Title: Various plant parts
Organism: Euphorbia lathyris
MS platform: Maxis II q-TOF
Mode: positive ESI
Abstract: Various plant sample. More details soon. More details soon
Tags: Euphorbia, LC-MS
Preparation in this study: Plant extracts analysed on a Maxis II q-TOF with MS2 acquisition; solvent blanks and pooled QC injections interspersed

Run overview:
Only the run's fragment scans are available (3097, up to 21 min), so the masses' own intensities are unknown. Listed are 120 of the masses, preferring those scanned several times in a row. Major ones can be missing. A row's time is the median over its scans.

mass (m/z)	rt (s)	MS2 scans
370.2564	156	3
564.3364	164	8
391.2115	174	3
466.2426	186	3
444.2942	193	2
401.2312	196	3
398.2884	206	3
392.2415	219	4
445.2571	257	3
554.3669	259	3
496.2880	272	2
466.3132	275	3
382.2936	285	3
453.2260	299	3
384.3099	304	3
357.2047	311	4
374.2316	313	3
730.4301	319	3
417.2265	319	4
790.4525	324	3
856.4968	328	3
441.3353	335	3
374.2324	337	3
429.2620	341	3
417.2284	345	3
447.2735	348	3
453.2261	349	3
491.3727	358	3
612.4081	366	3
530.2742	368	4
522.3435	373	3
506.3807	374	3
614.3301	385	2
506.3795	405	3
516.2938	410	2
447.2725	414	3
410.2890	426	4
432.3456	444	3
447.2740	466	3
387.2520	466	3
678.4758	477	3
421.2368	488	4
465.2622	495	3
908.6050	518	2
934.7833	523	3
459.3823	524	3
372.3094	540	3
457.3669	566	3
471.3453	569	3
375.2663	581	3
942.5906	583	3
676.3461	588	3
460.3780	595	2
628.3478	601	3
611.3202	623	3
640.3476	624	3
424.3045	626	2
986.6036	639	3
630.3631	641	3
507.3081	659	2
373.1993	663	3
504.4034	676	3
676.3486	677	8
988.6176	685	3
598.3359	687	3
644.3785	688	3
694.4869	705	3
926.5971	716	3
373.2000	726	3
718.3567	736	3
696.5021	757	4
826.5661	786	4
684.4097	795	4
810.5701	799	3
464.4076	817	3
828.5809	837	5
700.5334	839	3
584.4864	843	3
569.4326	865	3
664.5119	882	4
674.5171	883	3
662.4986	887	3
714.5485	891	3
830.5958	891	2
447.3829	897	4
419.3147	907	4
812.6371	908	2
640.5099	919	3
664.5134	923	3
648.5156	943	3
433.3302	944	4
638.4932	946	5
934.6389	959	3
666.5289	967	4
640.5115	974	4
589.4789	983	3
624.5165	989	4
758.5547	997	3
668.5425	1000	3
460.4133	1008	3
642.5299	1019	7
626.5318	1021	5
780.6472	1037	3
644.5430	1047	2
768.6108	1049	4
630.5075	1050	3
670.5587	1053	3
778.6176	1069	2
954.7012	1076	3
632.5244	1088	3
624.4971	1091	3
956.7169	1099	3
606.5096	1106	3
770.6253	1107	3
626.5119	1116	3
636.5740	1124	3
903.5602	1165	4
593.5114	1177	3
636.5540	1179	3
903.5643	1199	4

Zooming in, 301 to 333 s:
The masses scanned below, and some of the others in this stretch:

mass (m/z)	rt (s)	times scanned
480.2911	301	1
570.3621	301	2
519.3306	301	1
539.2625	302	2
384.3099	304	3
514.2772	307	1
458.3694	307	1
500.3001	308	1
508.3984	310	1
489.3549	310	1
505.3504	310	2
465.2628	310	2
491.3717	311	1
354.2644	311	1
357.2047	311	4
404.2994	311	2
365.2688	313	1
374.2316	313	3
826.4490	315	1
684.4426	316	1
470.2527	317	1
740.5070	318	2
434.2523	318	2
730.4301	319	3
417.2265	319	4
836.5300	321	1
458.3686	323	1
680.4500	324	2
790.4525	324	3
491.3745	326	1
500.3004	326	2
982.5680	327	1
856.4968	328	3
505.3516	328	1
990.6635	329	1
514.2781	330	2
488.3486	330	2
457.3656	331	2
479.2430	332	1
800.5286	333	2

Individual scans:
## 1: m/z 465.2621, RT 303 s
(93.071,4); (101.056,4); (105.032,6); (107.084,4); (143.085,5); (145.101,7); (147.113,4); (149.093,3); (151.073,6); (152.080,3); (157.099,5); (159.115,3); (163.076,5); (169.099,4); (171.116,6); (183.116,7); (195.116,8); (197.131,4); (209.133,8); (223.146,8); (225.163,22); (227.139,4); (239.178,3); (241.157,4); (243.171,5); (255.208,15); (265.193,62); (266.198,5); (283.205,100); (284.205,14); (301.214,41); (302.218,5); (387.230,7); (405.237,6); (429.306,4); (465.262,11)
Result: The ion is C29H37O5+. Estimated probability 0.98.
Annotated peaks:
- 465.262 precursor
- 387.230 C27H31O2+ loss of C2H6O3
- 301.214 C20H29O2+ loss of C9H8O3
- 283.205 C20H27O+ loss of C9H10O4
- 265.193 C20H25+
- 255.208 C19H27+
- 225.163 C17H21+
- 223.146 C17H19+
- 195.116 C15H15+
- 183.116 C14H15+
- 171.116 C13H15+
- 169.099 C13H13+
- 151.073 C9H11O2+
- 145.101 C11H13+
- 143.085 C11H11+
- 105.032 C7H5O+

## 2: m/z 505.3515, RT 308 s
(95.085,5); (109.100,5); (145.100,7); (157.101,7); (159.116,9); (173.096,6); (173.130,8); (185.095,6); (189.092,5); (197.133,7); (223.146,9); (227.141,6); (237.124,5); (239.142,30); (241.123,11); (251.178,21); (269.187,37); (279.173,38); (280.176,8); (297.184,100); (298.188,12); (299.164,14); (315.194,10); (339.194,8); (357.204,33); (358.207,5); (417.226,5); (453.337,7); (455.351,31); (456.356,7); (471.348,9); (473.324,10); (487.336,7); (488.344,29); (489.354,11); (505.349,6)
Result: Likely formula C30H48O6 ([M+H]+, ion C30H49O6+). Some main peaks are unassigned, so the spectrum may be mixed.

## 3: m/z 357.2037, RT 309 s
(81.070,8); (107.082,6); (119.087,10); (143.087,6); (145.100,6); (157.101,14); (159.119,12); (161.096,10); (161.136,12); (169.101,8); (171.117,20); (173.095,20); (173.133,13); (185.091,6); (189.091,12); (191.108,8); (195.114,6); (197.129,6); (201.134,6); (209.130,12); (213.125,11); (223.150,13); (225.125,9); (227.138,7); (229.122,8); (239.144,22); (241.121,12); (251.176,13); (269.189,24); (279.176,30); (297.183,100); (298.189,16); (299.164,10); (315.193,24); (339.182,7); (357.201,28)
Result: The ion is C22H29O4+. Estimated probability 1.00.
Annotated peaks:
- 357.201 precursor
- 315.193 C20H27O3+ loss of C2H2O
- 299.164 C19H23O3+ loss of C3H6O
- 297.183 C20H25O2+ loss of C2H4O2
- 269.189 C19H25O+ loss of C3H4O3
- 241.121 C16H17O2+ loss of C6H12O2
- 229.122 C15H17O2+ loss of C7H12O2
- 225.125 C16H17O+ loss of C6H12O3
- 213.125 C15H17O+ loss of C7H12O3
- 209.130 C16H17+ loss of C6H12O4
- 189.091 C12H13O2+ loss of C10H16O2
- 173.095 C12H13O+ loss of C10H16O3
- 171.117 C13H15+ loss of C9H14O4
- 169.101 C13H13+ loss of C9H16O4
- 161.096 C11H13O+ loss of C11H16O3
- 157.101 C12H13+
- 145.100 C11H13+
- 81.070 C6H9+

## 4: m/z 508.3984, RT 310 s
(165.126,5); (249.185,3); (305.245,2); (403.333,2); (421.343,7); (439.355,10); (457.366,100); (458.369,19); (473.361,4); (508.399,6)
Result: Likely formula C30H50O5 ([M+NH4]+, ion C30H54NO5+).

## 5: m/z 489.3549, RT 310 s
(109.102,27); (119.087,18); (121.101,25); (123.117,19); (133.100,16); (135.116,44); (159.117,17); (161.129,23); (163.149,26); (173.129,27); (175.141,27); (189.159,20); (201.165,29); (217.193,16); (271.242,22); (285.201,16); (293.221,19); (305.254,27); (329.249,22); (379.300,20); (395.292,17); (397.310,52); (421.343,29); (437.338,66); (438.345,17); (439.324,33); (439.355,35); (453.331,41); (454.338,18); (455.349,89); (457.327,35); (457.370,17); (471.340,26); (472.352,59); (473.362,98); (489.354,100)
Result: The ion is C30H49O5+.

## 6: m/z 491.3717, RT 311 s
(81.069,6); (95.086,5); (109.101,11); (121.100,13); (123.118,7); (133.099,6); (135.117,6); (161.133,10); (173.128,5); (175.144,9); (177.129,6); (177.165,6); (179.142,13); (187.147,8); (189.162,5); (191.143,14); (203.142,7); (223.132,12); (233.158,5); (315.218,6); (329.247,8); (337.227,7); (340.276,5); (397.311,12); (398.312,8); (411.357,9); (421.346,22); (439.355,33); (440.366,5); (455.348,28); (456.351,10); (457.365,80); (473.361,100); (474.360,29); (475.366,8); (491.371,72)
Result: The ion is C30H51O5+. Another ion of the same compound would help confirm this.

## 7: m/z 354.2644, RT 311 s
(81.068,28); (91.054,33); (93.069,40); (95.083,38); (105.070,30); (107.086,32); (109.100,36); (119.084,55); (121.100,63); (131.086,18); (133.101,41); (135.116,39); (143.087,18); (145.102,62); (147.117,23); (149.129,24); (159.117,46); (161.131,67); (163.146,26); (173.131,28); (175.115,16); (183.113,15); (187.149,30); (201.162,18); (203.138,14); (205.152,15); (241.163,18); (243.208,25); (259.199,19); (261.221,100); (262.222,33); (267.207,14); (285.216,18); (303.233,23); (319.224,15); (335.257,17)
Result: Likely formula C20H32O4 ([M+NH4]+, ion C20H36NO4+). Estimated probability 0.82.
Annotated peaks:
- 319.224 C20H31O3+ loss of H2O + NH3
- 261.221 C18H29O+ loss of C2H7NO3
- 243.208 C18H27+
- 173.131 C13H17+
- 163.146 C12H19+ loss of C8H17NO4
- 135.116 C10H15+
- 119.084 C9H11+
- 109.100 C8H13+
- 107.086 C8H11+
- 105.070 C8H9+
- 93.069 C7H9+
- 91.054 C7H7+

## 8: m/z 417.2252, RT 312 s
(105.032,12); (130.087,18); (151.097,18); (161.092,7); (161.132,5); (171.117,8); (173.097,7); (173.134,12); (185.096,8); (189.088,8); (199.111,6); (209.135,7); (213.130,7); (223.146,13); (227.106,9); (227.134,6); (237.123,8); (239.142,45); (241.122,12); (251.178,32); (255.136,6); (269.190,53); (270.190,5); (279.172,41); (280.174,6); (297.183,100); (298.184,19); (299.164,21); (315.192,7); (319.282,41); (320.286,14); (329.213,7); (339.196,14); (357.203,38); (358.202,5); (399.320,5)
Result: Ion formula probably C24H33O6+. A better scan would help confirm this. Estimated probability 0.85.
Annotated peaks:
- 357.203 C22H29O4+ loss of C2H4O2
- 315.192 C20H27O3+ loss of C4H6O3
- 299.164 C19H23O3+ loss of C5H10O3
- 297.183 C20H25O2+ loss of C4H8O4
- 279.172 C20H23O+ loss of C4H10O5
- 269.190 C19H25O+ loss of C5H8O5
- 255.136 C17H19O2+ loss of C7H14O4
- 251.178 C19H23+ loss of C5H10O6
- 241.122 C16H17O2+ loss of C8H16O4
- 239.142 C17H19O+ loss of C7H14O5
- 227.106 C15H15O2+ loss of C9H18O4
- 223.146 C17H19+ loss of C7H14O6
- 199.111 C14H15O+
- 185.096 C13H13O+

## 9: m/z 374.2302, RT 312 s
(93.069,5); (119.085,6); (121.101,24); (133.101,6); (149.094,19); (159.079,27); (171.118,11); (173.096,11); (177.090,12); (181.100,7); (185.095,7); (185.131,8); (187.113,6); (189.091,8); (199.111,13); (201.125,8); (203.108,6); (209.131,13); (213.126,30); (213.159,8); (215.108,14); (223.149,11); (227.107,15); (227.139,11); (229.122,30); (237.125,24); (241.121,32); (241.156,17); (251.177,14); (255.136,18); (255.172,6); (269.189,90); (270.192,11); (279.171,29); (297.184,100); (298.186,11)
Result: Likely formula C22H28O4 ([M+NH4]+, ion C22H32NO4+). Estimated probability 0.98.
Annotated peaks:
- 297.184 C20H25O2+ loss of C2H7NO2
- 279.171 C20H23O+
- 269.189 C19H25O+ loss of C3H7NO3
- 255.172 C18H23O+ loss of C4H9NO3
- 255.136 C17H19O2+ loss of C5H13NO2
- 251.177 C19H23+ loss of C3H9NO4
- 241.156 C17H21O+ loss of C5H11NO3
- 241.121 C16H17O2+ loss of C6H15NO2
- 229.122 C15H17O2+ loss of C7H15NO2
- 227.107 C15H15O2+ loss of C7H17NO2
- 213.126 C15H17O+ loss of C7H15NO3
- 209.131 C16H17+ loss of C6H15NO4
- 201.125 C14H17O+ loss of C8H15NO3
- 199.111 C14H15O+ loss of C8H17NO3
- 189.091 C12H13O2+ loss of C10H19NO2
- 185.131 C14H17+ loss of C8H15NO4
- 185.095 C13H13O+ loss of C9H19NO3
- 181.100 C14H13+ loss of C8H19NO4
- 177.090 C11H13O2+ loss of C11H19NO2
- 173.096 C12H13O+
- 159.079 C11H11O+
- 119.085 C9H11+
- 93.069 C7H9+

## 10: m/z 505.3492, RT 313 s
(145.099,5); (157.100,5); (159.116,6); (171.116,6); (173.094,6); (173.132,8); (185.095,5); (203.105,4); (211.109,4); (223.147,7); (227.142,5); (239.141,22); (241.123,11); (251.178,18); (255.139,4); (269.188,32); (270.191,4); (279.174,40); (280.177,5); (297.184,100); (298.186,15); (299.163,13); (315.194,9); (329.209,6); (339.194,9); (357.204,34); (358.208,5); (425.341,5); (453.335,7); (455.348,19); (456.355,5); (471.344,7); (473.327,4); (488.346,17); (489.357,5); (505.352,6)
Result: Likely formula C30H48O6 ([M+H]+, ion C30H49O6+). Some main peaks are unassigned, so the spectrum may be mixed.

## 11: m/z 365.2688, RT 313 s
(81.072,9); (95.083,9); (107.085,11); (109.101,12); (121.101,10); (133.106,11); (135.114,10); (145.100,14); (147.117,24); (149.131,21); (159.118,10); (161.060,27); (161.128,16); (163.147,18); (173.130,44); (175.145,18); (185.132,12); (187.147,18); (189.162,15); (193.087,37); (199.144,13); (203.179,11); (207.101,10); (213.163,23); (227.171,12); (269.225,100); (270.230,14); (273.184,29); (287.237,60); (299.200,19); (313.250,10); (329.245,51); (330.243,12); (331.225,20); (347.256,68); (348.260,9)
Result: Likely formula C22H36O4 ([M+H]+, ion C22H37O4+). Estimated probability 0.85.
Annotated peaks:
- 347.256 C22H35O3+ loss of H2O
- 331.225 C21H31O3+
- 329.245 C22H33O2+ loss of 2 H2O
- 299.200 C20H27O2+
- 287.237 C20H31O+ loss of C2H6O3
- 269.225 C20H29+
- 207.101 C12H15O3+ loss of C10H22O
- 203.179 C15H23+ loss of C7H14O4
- 189.162 C14H21+ loss of C8H16O4
- 187.147 C14H19+ loss of C8H18O4
- 185.132 C14H17+
- 163.147 C12H19+
- 161.060 C10H9O2+
- 145.100 C11H13+
- 109.101 C8H13+
- 107.085 C8H11+

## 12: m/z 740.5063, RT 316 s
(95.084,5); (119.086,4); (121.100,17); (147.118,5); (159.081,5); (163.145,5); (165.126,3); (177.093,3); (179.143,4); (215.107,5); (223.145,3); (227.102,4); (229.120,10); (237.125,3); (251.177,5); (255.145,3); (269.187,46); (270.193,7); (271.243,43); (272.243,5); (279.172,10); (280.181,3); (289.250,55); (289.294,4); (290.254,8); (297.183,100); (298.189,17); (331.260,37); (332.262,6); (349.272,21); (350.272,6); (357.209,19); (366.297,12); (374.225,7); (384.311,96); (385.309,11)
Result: Ion formula probably C44H70NO8+. Estimated probability 0.52.
Annotated peaks:
- 385.309 C26H41O2+
- 384.311 C22H42NO4+
- 366.297 C22H40NO3+
- 357.209 C25H27NO+•
- 349.272 C22H37O3+
- 331.260 C22H35O2+
- 297.183 C20H25O2+
- 289.250 C20H33O+
- 279.172 C20H23O+
- 269.187 C19H25O+
- 251.177 C19H23+
- 229.120 C15H17O2+
- 95.084 C7H11+

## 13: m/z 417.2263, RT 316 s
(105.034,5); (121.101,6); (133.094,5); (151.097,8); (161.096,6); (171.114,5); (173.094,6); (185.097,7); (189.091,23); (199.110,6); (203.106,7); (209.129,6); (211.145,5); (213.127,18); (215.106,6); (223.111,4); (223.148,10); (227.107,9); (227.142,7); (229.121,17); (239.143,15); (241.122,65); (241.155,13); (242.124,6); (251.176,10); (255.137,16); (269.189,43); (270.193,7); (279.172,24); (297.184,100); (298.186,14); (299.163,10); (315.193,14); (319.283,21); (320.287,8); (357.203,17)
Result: Likely formula C24H32O6 ([M+H]+, ion C24H33O6+). Estimated probability 0.79.
Annotated peaks:
- 357.203 C22H29O4+ loss of C2H4O2
- 315.193 C20H27O3+ loss of C4H6O3
- 299.163 C19H23O3+ loss of C5H10O3
- 297.184 C20H25O2+ loss of C4H8O4
- 279.172 C20H23O+ loss of C4H10O5
- 269.189 C19H25O+ loss of C5H8O5
- 255.137 C17H19O2+ loss of C7H14O4
- 241.122 C16H17O2+ loss of C8H16O4
- 239.143 C17H19O+ loss of C7H14O5
- 229.121 C15H17O2+ loss of C9H16O4
- 227.142 C16H19O+ loss of C8H14O5
- 223.148 C17H19+ loss of C7H14O6
- 223.111 C16H15O+ loss of C8H18O5
- 215.106 C14H15O2+
- 213.127 C15H17O+
- 203.106 C13H15O2+
- 199.110 C14H15O+
- 189.091 C12H13O2+
- 173.094 C12H13O+
- 161.096 C11H13O+
- 105.034 C7H5O+

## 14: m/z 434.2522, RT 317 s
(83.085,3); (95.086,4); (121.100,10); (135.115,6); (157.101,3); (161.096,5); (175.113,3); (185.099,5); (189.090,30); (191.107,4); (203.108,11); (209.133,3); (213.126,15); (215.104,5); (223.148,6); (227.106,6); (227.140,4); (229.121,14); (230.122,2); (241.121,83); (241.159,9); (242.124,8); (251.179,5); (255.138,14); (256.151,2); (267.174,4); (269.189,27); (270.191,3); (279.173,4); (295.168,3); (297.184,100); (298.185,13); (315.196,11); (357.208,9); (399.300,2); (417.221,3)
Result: Appears at about the same time as scan 13, and together they fit one molecule, C24H32O6, as [M+H]+ there and [M+NH4]+ here. So this ion is probably C24H36NO6+.
Annotated peaks:
- 297.184 C20H25O2+ loss of C4H11NO4
- 269.189 C19H25O+ loss of C5H11NO5
- 255.138 C17H19O2+ loss of C7H17NO4
- 251.179 C19H23+ loss of C5H13NO6
- 241.121 C16H17O2+ loss of C8H19NO4
- 229.121 C15H17O2+
- 227.106 C15H15O2+
- 223.148 C17H19+
- 215.104 C14H15O2+
- 213.126 C15H17O+
- 189.090 C12H13O2+
- 135.115 C10H15+

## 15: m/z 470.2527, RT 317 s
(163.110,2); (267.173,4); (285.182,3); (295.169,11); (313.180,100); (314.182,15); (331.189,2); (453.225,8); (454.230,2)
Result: Likely formula C27H32O6 ([M+NH4]+, ion C27H36NO6+). Estimated probability 0.96.
Annotated peaks:
- 453.225 C27H33O6+ loss of NH3
- 313.180 C20H25O3+ loss of C7H11NO3
- 295.169 C20H23O2+ loss of C7H13NO4

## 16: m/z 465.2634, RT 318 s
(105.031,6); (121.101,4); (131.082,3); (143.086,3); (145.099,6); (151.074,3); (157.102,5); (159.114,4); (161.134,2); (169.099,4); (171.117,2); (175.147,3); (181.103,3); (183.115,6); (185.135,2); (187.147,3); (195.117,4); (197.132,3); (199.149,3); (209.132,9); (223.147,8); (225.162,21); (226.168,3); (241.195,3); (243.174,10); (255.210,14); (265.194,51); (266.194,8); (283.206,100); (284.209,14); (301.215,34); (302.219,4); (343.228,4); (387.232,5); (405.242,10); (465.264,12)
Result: The ion is C29H37O5+. Estimated probability 0.98.
Annotated peaks:
- 465.264 precursor
- 405.242 C27H33O3+ loss of C2H4O2
- 301.215 C20H29O2+ loss of C9H8O3
- 265.194 C20H25+
- 255.210 C19H27+
- 243.174 C17H23O+
- 225.162 C17H21+
- 223.147 C17H19+
- 209.132 C16H17+
- 183.115 C14H15+
- 145.099 C11H13+

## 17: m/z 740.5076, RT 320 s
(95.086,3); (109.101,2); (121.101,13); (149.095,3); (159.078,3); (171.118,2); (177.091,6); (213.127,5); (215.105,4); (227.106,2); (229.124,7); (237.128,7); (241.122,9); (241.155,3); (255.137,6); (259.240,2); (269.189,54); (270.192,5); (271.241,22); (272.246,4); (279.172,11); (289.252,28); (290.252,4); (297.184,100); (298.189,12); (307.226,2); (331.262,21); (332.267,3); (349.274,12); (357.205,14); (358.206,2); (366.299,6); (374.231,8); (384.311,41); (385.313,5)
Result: Ion formula probably C44H70NO8+. Estimated probability 0.52.
Annotated peaks:
- 384.311 C22H42NO4+
- 374.231 C22H32NO4+
- 366.299 C22H40NO3+
- 357.205 C22H29O4+
- 331.262 C22H35O2+
- 297.184 C20H25O2+
- 289.252 C20H33O+
- 279.172 C20H23O+
- 271.241 C20H31+
- 269.189 C19H25O+
- 255.137 C17H19O2+
- 241.122 C16H17O2+
- 237.128 C17H17O+
- 213.127 C15H17O+
- 177.091 C11H13O2+

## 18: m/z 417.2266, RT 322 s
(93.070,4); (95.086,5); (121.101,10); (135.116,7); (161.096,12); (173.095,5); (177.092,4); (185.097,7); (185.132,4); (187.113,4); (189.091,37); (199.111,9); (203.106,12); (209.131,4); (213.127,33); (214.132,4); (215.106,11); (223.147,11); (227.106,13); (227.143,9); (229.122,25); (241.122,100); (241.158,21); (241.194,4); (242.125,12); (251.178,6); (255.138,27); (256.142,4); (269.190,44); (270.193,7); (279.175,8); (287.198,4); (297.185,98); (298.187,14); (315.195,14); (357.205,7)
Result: Likely formula C24H32O6 ([M+H]+, ion C24H33O6+). Estimated probability 0.80.
Annotated peaks:
- 357.205 C22H29O4+ loss of C2H4O2
- 315.195 C20H27O3+ loss of C4H6O3
- 297.185 C20H25O2+ loss of C4H8O4
- 269.190 C19H25O+ loss of C5H8O5
- 255.138 C17H19O2+ loss of C7H14O4
- 251.178 C19H23+ loss of C5H10O6
- 241.194 C18H25+ loss of C6H8O6
- 241.158 C17H21O+ loss of C7H12O5
- 241.122 C16H17O2+ loss of C8H16O4
- 229.122 C15H17O2+ loss of C9H16O4
- 227.143 C16H19O+ loss of C8H14O5
- 227.106 C15H15O2+ loss of C9H18O4
- 223.147 C17H19+ loss of C7H14O6
- 215.106 C14H15O2+
- 213.127 C15H17O+
- 209.131 C16H17+
- 203.106 C13H15O2+
- 199.111 C14H15O+
- 189.091 C12H13O2+
- 173.095 C12H13O+
- 135.116 C10H15+
- 95.086 C7H11+
- 93.070 C7H9+

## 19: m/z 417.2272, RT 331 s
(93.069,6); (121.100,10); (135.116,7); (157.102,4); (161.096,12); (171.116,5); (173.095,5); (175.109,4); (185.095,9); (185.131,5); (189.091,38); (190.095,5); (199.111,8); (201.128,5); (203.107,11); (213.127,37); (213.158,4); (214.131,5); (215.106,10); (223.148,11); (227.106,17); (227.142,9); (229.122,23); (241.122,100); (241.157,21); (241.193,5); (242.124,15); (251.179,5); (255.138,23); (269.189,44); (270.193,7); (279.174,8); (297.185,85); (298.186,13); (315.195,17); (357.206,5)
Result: Likely formula C24H32O6 ([M+H]+, ion C24H33O6+). Estimated probability 0.80.
Annotated peaks:
- 357.206 C22H29O4+ loss of C2H4O2
- 315.195 C20H27O3+ loss of C4H6O3
- 297.185 C20H25O2+ loss of C4H8O4
- 279.174 C20H23O+ loss of C4H10O5
- 269.189 C19H25O+ loss of C5H8O5
- 255.138 C17H19O2+ loss of C7H14O4
- 251.179 C19H23+ loss of C5H10O6
- 241.193 C18H25+ loss of C6H8O6
- 241.157 C17H21O+ loss of C7H12O5
- 241.122 C16H17O2+ loss of C8H16O4
- 229.122 C15H17O2+ loss of C9H16O4
- 227.142 C16H19O+ loss of C8H14O5
- 227.106 C15H15O2+ loss of C9H18O4
- 223.148 C17H19+ loss of C7H14O6
- 215.106 C14H15O2+
- 213.127 C15H17O+
- 203.107 C13H15O2+
- 201.128 C14H17O+
- 199.111 C14H15O+
- 189.091 C12H13O2+
- 185.131 C14H17+
- 185.095 C13H13O+
- 173.095 C12H13O+
- 171.116 C13H15+
- 135.116 C10H15+
- 93.069 C7H9+

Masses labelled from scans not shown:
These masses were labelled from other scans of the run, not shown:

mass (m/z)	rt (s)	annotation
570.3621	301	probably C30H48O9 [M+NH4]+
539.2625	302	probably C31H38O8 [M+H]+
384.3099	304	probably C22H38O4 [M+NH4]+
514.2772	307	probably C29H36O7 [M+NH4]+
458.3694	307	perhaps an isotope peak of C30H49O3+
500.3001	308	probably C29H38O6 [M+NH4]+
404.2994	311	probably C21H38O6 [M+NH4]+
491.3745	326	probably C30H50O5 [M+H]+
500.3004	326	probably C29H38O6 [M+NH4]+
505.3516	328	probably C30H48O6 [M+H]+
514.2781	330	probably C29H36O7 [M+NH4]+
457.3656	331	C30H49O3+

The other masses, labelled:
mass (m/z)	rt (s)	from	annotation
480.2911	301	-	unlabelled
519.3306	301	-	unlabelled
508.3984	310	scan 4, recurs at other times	probably C30H50O5 [M+NH4]+ (perhaps background, or a peak's tail)
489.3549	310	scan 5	probably C30H49O5+
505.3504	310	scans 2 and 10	probably C30H48O6 [M+H]+ (the spectrum may be mixed)
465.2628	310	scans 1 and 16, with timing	probably [M+H-H2O]+ of the molecule that gives 500.3001 (C29H38O6)
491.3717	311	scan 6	probably C30H51O5+
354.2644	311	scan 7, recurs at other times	probably C20H32O4 [M+NH4]+ (perhaps background, or a peak's tail)
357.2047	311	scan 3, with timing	probably [M+H]+ of the molecule that gives 374.2316 (C22H28O4)
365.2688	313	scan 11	probably C22H36O4 [M+H]+
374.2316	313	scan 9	probably C22H28O4 [M+NH4]+
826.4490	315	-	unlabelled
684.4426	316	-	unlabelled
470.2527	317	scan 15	probably C27H32O6 [M+NH4]+
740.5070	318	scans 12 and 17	tentatively C44H70NO8+
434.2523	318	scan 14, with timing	probably [M+NH4]+ of the molecule that gives 417.2265 (C24H32O6)
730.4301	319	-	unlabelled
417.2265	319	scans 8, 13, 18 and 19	probably C24H32O6 [M+H]+
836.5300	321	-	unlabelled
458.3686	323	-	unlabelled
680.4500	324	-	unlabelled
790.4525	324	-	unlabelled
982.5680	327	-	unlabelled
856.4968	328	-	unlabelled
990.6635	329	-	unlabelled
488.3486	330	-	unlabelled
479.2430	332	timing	probably [M+H-H2O]+ of the molecule that gives 514.2781 (C29H36O7)
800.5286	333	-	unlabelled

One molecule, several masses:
- At 308 s, 2 masses probably come from one molecule, C29H38O6: 500.3001 [M+NH4]+ and 465.2628 [M+H-H2O]+.
- At 313 s, 2 masses probably come from one molecule, C22H28O4: 374.2316 [M+NH4]+ and 357.2047 [M+H]+.
- At 319 s, 2 masses probably come from one molecule, C24H32O6: 417.2265 [M+H]+ and 434.2523 [M+NH4]+.
- At 330 s, 2 masses probably come from one molecule, C29H36O7: 514.2781 [M+NH4]+ and 479.2430 [M+H-H2O]+.